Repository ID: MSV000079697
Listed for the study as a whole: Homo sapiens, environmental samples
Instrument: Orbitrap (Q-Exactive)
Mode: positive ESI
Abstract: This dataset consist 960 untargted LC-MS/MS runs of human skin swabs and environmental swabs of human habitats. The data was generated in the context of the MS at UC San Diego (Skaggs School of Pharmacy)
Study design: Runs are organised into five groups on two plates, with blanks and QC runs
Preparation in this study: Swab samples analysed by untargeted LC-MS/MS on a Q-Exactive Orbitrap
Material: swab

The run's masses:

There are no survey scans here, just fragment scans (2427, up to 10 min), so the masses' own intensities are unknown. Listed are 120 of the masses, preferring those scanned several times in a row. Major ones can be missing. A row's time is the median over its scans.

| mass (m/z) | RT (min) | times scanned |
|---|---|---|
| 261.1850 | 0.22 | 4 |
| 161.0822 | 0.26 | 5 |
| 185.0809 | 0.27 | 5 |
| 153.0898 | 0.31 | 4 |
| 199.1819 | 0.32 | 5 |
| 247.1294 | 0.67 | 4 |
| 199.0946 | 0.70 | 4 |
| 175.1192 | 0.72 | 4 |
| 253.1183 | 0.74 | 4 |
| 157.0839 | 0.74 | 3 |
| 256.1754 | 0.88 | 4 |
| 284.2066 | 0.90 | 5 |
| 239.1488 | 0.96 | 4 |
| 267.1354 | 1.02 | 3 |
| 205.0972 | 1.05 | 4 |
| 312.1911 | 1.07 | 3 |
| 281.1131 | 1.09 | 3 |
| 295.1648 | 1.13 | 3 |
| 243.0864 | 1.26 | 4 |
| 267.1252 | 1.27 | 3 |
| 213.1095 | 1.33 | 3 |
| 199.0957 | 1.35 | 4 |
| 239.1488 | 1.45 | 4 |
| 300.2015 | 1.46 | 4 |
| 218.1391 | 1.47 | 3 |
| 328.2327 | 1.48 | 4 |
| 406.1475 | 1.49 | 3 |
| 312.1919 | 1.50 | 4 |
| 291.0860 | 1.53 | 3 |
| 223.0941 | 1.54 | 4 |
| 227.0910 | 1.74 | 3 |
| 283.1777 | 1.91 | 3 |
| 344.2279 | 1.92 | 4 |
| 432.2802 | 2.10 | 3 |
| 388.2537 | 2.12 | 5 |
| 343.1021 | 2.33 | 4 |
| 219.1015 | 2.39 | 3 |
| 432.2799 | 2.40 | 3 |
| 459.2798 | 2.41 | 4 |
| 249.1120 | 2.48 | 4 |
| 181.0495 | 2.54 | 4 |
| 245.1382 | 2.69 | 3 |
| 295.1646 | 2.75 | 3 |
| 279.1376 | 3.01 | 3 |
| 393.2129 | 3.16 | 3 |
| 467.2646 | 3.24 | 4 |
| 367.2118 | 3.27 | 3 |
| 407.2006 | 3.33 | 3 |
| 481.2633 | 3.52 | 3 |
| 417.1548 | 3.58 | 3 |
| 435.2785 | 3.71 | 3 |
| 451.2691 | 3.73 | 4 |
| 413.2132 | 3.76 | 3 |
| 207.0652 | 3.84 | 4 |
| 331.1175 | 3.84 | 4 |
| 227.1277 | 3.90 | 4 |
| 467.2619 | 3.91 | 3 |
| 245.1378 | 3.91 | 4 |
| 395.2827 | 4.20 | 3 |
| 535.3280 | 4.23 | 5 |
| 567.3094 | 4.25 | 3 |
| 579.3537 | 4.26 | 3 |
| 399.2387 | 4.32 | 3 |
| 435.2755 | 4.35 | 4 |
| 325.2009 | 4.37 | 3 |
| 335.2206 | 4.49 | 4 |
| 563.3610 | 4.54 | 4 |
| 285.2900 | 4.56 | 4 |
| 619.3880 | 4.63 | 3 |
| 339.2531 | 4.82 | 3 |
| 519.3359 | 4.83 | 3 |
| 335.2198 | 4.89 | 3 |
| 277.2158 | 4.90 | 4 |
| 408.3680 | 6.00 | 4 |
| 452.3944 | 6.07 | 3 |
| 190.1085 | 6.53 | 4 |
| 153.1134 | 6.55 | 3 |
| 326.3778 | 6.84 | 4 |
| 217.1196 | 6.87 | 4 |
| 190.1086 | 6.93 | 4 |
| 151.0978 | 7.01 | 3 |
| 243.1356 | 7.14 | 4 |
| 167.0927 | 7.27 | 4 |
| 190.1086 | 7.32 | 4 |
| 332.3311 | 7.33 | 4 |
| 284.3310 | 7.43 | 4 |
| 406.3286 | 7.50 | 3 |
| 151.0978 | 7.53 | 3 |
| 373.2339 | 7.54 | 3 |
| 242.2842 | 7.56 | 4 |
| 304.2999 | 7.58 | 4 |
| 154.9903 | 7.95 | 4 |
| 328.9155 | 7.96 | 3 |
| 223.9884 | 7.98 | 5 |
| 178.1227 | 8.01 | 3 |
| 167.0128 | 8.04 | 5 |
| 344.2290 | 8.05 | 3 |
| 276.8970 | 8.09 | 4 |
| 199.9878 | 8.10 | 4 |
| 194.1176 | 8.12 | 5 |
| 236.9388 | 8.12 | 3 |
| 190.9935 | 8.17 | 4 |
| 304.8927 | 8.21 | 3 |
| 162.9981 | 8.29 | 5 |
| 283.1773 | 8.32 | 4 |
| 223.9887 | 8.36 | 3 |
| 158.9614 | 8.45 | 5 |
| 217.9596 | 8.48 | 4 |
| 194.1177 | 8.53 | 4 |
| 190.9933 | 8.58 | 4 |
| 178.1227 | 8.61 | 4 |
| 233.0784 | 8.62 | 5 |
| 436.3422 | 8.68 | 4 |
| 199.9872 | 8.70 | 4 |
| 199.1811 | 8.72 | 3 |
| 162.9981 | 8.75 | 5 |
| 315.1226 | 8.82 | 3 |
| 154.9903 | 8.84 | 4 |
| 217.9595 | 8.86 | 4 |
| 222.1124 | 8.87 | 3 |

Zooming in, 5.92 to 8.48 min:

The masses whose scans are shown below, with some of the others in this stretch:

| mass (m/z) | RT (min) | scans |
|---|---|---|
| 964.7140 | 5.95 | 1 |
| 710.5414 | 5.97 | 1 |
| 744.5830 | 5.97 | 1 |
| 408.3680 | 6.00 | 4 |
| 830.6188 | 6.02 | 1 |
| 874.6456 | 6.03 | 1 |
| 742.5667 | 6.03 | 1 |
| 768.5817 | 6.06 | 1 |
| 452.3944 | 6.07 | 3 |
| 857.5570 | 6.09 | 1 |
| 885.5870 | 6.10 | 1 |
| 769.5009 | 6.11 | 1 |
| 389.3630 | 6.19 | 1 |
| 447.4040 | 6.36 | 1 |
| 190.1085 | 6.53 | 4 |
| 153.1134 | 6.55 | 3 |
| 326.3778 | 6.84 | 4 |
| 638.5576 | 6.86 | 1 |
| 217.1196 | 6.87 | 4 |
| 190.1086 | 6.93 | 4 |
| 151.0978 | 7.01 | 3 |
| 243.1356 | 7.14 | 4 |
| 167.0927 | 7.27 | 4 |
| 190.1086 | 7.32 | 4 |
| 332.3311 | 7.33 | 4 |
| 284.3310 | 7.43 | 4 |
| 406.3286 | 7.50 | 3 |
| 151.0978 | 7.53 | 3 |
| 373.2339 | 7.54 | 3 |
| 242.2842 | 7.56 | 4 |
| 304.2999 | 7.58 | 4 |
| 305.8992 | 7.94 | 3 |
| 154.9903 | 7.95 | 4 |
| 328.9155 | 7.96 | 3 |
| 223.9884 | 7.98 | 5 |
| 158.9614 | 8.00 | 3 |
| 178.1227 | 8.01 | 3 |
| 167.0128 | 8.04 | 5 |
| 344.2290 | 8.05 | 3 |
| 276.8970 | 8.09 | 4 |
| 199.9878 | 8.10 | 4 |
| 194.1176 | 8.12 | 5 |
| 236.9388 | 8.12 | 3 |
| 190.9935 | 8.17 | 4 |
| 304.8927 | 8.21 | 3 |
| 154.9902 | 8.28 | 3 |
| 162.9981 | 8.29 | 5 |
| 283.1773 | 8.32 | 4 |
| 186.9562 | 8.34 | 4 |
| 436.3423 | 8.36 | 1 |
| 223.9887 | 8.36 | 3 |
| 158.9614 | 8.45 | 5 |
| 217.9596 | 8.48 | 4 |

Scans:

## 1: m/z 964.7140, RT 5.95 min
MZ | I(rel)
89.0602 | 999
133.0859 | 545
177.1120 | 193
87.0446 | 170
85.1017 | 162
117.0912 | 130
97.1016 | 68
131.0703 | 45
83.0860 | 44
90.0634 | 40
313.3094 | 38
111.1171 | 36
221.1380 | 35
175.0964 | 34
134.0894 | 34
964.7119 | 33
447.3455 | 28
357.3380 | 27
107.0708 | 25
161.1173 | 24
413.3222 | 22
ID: Ion C48H102NO17+, likely [M+NH4]+ of C48H98O17; structure open.
Annotated peaks: 83.0860 = C6H11+; 85.1017 = C6H13+; 87.0446 = C4H7O2+; 89.0602 = C4H9O2+; 97.1016 = C7H13+; 117.0912 = C6H13O2+; 131.0703 = C6H11O3+; 133.0859 = C6H13O3+; 177.1120 = C8H17O4+; 964.7119 = precursor

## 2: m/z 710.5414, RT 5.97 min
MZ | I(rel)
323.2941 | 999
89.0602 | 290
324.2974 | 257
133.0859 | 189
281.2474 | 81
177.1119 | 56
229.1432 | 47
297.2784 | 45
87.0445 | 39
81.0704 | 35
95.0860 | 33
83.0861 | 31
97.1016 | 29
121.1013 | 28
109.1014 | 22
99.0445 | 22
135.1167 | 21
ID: Best ion formula, uncertain: C37H76NO11+. This ion alone may not settle the call.
Annotated peaks: 229.1432 = C12H21O4+; 281.2474 = C18H33O2+; 297.2784 = C19H37O2+; 323.2941 = C21H39O2+

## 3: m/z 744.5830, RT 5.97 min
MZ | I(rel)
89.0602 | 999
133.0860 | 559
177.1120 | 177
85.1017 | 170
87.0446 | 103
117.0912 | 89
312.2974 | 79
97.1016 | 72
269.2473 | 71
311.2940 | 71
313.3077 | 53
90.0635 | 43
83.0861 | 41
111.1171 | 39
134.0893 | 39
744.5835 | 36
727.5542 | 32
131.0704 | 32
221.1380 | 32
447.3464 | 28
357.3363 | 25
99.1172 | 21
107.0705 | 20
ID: Ion C38H82NO12+, likely [M+NH4]+ of C38H78O12; structure open. Class: Organooxygen compounds.
Annotated peaks: 83.0861 = C6H11+; 85.1017 = C6H13+; 87.0446 = C4H7O2+; 89.0602 = C4H9O2+; 97.1016 = C7H13+; 117.0912 = C6H13O2+; 133.0860 = C6H13O3+; 177.1120 = C8H17O4+; 269.2473 = C17H33O2+; 311.2940 = C20H39O2+; 744.5835 = precursor
Chance of each structure for C38H78O12 [M+NH4]+: 0.44 CCCCCCCCCCCCCCCCOCCOCCOCCOCCOCCOCCOCCOCCOCCOCCOCCO; 0.56 other

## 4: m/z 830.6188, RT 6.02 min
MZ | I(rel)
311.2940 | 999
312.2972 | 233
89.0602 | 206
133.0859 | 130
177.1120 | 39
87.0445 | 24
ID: [M+NH4]+ of C42H84O14; probably CCCCCCCCCCCCCCCCCC(=O)OCCOCCOCCOCCOCCOCCOCCOCCOCCOCCOCCOCCO or a near isomer.
Annotated peaks: 89.0602 = C4H9O2+; 133.0859 = C6H13O3+; 311.2940 = C20H39O2+

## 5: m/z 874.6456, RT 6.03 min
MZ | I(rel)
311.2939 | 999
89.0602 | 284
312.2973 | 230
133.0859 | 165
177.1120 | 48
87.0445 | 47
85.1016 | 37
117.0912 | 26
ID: Ion C44H92NO15+, likely [M+NH4]+ of C44H88O15; structure open.
Annotated peaks: 87.0445 = C4H7O2+; 89.0602 = C4H9O2+; 133.0859 = C6H13O3+; 177.1120 = C8H17O4+; 311.2939 = C20H39O2+
Chance of each structure for C44H88O15 [M+NH4]+: 0.22 CCCCCCCCCCCCCCCCCC(=O)OCCOCCOCCOCCOCCOCCOCCOCCOCCOCCOCCOCCOCCO (in silico); 0.78 other

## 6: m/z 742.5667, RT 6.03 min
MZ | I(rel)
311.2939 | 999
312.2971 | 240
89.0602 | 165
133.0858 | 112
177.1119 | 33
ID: [M+NH4]+ of C38H76O12; a weak lead is CCCCCCCCCCCCCCCCCC(=O)OCCOCCOCCOCCOCCOCCOCCOCCOCCOCCO or something close to it.
Annotated peaks: 89.0602 = C4H9O2+; 133.0858 = C6H13O3+; 311.2939 = C20H39O2+

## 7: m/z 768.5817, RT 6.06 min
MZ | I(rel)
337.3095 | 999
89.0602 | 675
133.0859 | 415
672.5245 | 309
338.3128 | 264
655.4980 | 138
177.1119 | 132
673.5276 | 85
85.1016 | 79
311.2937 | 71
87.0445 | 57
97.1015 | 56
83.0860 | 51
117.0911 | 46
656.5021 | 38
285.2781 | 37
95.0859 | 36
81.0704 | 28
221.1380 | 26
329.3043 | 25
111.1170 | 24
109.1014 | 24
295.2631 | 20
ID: Best ion formula, uncertain: C40H82NO12+. A better scan would help confirm this.
Annotated peaks: 83.0860 = C6H11+; 85.1016 = C6H13+; 87.0445 = C4H7O2+; 89.0602 = C4H9O2+; 97.1015 = C7H13+; 117.0911 = C6H13O2+; 133.0859 = C6H13O3+; 177.1119 = C8H17O4+; 311.2937 = C20H39O2+; 337.3095 = C22H41O2+; 655.4980 = C34H71O11+ loss of C6H11NO
Chance of each structure for C40H78O12 [M+NH4]+: 0.28 CCCCCCCCCCCC(=O)OCCOCCOCCOCCOCCOCCOCCOCCOCCOC(=O)CCCCCCCCC; 0.05 CCCCCCCCCCCCCC(=O)OCCOCCOCCOCCOCCOCCOCCOCCOCCOC(=O)CCCCCCC (in silico); 0.67 other

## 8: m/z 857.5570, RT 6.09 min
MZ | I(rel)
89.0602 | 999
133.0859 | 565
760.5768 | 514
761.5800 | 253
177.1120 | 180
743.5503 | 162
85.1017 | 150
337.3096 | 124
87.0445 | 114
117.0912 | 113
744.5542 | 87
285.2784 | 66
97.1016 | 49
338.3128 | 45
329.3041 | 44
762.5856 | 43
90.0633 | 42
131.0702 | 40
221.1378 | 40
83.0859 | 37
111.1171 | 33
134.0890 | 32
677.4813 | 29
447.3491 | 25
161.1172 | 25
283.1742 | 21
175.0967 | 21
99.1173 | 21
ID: Elutes with scan 4, and the two masses fit one molecule, C42H84O14, as [M+NH4]+ there and [M+2Na-H]+ here. Going by this scan only: Small ions: 89.0602 C4H9O2+, 87.0445 C4H7O2+, 85.1017 C6H13+. Often a marker: 89.0602 (polyethylene glycol unit); isomers are possible.

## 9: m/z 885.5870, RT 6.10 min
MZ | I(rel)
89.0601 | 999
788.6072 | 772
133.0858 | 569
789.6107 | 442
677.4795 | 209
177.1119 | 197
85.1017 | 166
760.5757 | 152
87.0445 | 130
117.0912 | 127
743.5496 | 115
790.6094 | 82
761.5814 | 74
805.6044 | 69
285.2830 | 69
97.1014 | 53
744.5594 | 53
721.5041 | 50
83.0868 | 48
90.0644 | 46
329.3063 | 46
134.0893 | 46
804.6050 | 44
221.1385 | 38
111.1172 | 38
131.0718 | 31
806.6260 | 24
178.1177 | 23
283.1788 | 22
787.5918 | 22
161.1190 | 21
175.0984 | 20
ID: Small ions: 97.1014 C7H13+, 89.0601 C4H9O2+, 87.0445 C4H7O2+, 85.1017 C6H13+. Often a marker: 89.0601 (polyethylene glycol unit); isomers are possible.

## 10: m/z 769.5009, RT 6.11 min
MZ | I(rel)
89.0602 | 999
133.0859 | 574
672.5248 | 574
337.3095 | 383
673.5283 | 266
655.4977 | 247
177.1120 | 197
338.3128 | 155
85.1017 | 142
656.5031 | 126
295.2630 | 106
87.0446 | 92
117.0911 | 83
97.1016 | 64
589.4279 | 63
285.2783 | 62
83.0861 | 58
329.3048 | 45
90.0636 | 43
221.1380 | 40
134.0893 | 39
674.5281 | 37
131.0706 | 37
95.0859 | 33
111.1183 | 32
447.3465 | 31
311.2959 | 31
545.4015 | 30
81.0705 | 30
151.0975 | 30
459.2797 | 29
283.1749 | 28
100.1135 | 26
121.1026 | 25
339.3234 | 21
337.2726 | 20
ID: Elutes with scan 6, and the two masses fit one molecule, C38H76O12, as [M+NH4]+ there and [M+2Na-H]+ here. Without that clue: Small ions: 97.1016 C7H13+, 89.0602 C4H9O2+, 87.0446 C4H7O2+, 85.1017 C6H13+, 83.0861 C6H11+. Often a marker: 89.0602 (polyethylene glycol unit); isomers are possible.

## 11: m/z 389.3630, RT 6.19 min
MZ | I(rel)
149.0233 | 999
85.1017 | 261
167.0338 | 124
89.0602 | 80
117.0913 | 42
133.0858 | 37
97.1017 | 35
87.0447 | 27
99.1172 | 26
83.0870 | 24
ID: Ion C23H49O4+, likely [M+H]+ of C23H48O4; structure open.

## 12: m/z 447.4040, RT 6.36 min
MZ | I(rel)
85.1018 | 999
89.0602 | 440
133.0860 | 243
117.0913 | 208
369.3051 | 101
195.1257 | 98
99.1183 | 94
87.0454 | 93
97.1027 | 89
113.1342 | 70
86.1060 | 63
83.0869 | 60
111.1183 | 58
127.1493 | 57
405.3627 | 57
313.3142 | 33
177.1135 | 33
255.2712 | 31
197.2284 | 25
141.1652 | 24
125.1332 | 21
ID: Ion C26H55O5+, likely [M+H]+ of C26H54O5; structure open. A better scan would help confirm this.
Annotated peaks: 85.1018 = C6H13+; 117.0913 = C6H13O2+
Chance of each structure for C26H54O5 [M+H]+: 0.40 2-[2-[2-(2-octadecoxyethoxy)ethoxy]ethoxy]ethanol, CCCCCCCCCCCCCCCCCCOCCOCCOCCOCCO; 0.60 other

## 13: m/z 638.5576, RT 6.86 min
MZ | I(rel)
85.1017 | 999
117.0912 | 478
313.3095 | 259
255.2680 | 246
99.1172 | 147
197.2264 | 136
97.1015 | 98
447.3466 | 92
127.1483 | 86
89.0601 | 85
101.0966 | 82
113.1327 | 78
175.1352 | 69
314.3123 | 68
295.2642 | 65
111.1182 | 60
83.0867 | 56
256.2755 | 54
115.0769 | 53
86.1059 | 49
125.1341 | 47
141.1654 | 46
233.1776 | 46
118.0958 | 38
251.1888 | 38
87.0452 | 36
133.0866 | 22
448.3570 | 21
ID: Ion C35H76NO8+, likely [M+NH4]+ of C35H72O8; structure open.
Annotated peaks: 85.1017 = C6H13+; 97.1015 = C7H13+; 99.1172 = C7H15+; 101.0966 = C6H13O+; 113.1327 = C8H17+; 117.0912 = C6H13O2+; 127.1483 = C9H19+; 197.2264 = C14H29+; 255.2680 = C17H35O+; 295.2642 = C19H35O2+; 313.3095 = C20H41O2+
Chance of each structure for C35H72O8 [M+NH4]+: 0.18 CCCCCCCCCCCCCCOCC(C)OCC(C)OCC(C)OCC(C)OCC(C)OCC(C)OCC(C)O (in silico); 0.82 other

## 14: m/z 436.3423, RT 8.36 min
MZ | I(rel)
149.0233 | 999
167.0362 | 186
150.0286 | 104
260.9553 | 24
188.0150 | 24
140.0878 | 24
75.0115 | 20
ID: Ion C26H46NO4+, likely [M+NH4]+ of C26H42O4; structure open.
Annotated peaks: 149.0233 = C8H5O3+
Chance of each structure for C26H42O4 [M+NH4]+: 0.10 Dinonyl phthalate, CCCCCCCCCOC(=O)c1ccccc1C(=O)OCCCCCCCCC; 0.03 dinonan-2-yl benzene-1,3-dicarboxylate, CCCCCCCC(C)OC(=O)c1cccc(C(=O)OC(C)CCCCCCC)c1; 0.03 Di(2,6-dimethyl-4-heptyl) phthalate, CC(C)CC(CC(C)C)OC(=O)c1ccccc1C(=O)OC(CC(C)C)CC(C)C; 0.84 other

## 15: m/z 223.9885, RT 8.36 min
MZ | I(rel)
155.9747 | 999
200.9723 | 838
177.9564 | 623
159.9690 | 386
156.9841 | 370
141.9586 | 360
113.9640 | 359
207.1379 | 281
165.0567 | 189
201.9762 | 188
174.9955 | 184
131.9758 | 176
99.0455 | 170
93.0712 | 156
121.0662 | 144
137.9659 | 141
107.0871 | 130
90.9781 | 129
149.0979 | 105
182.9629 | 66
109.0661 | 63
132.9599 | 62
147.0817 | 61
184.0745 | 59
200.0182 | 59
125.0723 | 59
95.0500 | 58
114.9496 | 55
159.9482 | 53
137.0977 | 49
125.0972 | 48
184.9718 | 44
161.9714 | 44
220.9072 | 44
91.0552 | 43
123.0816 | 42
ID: Reads as inorganic or metal-containing ion.

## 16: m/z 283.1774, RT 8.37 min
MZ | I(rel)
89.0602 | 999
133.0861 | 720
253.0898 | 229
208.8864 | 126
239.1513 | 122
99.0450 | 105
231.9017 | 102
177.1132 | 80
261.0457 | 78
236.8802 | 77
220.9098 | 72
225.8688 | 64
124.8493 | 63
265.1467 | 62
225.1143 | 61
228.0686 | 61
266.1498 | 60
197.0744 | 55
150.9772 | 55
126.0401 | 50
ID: Ranked ion formulas (unconfirmed): C13H23N4O3+ 0.48. Small ions: 89.0602 C4H9O2+. Often a marker: 89.0602 (polyethylene glycol unit); isomers are possible.

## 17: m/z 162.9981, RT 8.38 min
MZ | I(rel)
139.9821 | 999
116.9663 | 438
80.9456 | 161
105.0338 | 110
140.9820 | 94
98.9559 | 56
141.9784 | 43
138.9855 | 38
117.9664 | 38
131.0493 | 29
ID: Reads as inorganic or metal-containing ion.

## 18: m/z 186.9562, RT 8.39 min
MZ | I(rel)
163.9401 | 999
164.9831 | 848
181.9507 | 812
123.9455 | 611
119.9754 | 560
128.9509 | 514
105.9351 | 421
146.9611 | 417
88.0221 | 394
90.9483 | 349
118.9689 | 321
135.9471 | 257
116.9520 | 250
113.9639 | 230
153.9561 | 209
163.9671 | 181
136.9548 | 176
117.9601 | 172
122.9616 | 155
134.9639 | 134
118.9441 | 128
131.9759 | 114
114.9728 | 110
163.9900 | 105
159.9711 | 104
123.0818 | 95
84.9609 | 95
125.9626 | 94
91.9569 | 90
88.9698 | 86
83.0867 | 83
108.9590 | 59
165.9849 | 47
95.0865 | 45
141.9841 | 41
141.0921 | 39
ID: Reads as inorganic or metal-containing ion.

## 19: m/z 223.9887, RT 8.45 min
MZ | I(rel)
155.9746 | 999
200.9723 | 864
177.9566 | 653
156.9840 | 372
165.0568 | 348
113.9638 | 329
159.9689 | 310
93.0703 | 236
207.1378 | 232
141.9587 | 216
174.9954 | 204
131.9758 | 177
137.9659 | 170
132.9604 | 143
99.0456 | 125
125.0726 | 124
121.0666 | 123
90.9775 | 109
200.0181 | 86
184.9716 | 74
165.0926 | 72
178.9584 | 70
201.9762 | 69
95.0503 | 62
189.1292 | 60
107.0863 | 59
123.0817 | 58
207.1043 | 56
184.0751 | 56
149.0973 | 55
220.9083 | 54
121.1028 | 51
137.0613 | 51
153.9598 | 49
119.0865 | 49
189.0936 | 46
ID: Reads as inorganic or metal-containing ion.

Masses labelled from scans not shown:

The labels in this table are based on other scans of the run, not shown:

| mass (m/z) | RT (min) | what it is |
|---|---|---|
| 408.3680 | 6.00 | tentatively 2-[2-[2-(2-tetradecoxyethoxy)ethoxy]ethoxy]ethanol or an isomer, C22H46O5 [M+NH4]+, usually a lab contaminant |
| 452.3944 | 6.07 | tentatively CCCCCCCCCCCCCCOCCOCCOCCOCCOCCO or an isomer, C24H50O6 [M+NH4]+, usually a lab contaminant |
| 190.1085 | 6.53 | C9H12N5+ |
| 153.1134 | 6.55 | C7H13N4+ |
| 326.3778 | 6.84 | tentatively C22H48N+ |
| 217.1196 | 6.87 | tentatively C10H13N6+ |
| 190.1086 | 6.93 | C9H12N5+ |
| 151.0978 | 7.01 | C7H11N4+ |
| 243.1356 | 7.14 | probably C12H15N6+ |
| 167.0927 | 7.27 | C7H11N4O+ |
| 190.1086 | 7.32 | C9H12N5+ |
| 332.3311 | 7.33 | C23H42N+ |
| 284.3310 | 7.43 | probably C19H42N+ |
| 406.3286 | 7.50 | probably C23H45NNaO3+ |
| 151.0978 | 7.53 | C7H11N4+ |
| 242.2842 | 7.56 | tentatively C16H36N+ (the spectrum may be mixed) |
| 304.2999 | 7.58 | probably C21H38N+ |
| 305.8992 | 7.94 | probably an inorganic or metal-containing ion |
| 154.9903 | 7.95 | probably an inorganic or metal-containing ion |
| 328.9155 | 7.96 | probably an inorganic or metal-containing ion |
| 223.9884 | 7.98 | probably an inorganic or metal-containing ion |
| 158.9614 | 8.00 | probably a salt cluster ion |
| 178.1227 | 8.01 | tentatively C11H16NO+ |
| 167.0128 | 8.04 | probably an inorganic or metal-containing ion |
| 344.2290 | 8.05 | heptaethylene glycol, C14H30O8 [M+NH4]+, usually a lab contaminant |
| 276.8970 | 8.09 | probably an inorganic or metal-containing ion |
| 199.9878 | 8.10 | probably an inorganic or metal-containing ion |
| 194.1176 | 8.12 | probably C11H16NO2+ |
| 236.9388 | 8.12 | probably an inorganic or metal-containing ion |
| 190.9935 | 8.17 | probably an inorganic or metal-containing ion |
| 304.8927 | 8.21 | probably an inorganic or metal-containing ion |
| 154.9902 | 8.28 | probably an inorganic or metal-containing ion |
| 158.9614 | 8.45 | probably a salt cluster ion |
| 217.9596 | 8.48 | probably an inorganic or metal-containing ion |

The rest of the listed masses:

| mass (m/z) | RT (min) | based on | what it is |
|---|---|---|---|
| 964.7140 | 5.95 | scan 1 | probably C48H98O17 [M+NH4]+, in a PEG-type series, so probably a contaminant |
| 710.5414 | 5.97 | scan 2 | tentatively C37H76NO11+ |
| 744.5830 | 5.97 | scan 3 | probably C38H78O12 [M+NH4]+, in a PEG-type series, so probably a contaminant |
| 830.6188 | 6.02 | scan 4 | likely CCCCCCCCCCCCCCCCCC(=O)OCCOCCOCCOCCOCCOCCOCCOCCOCCOCCOCCOCCO or an isomer, C42H84O14 [M+NH4]+, usually a lab contaminant |
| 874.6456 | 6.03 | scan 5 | probably C44H88O15 [M+NH4]+ |
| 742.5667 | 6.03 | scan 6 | tentatively CCCCCCCCCCCCCCCCCC(=O)OCCOCCOCCOCCOCCOCCOCCOCCOCCOCCO or an isomer, C38H76O12 [M+NH4]+, usually a lab contaminant |
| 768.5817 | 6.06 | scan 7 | tentatively C40H82NO12+ |
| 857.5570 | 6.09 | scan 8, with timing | probably [M+2Na-H]+ of the molecule that gives 830.6188 (C42H84O14), usually a lab contaminant |
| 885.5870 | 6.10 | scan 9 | unlabelled |
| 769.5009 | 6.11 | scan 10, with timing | probably [M+2Na-H]+ of the molecule that gives 742.5667 (C38H76O12), usually a lab contaminant |
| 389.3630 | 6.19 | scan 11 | probably C23H48O4 [M+H]+ |
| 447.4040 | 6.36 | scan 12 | probably C26H54O5 [M+H]+ |
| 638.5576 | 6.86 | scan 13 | probably C35H72O8 [M+NH4]+ |
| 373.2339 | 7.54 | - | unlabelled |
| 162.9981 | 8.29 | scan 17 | probably an inorganic or metal-containing ion |
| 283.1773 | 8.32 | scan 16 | unlabelled |
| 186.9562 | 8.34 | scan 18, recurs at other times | probably an inorganic or metal-containing ion (perhaps background, or a peak's tail) |
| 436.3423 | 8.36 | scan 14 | probably C26H42O4 [M+NH4]+ |
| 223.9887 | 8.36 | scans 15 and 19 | probably an inorganic or metal-containing ion |

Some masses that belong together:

- At 6.02 min, 2 masses probably come from one molecule, likely CCCCCCCCCCCCCCCCCC(=O)OCCOCCOCCOCCOCCOCCOCCOCCOCCOCCOCCOCCO or an isomer (C42H84O14), usually a lab contaminant: 830.6188 [M+NH4]+ and 857.5570 [M+2Na-H]+.
- At 6.03 min, 2 masses probably come from one molecule, tentatively CCCCCCCCCCCCCCCCCC(=O)OCCOCCOCCOCCOCCOCCOCCOCCOCCOCCO or an isomer (C38H76O12), usually a lab contaminant: 742.5667 [M+NH4]+ and 769.5009 [M+2Na-H]+.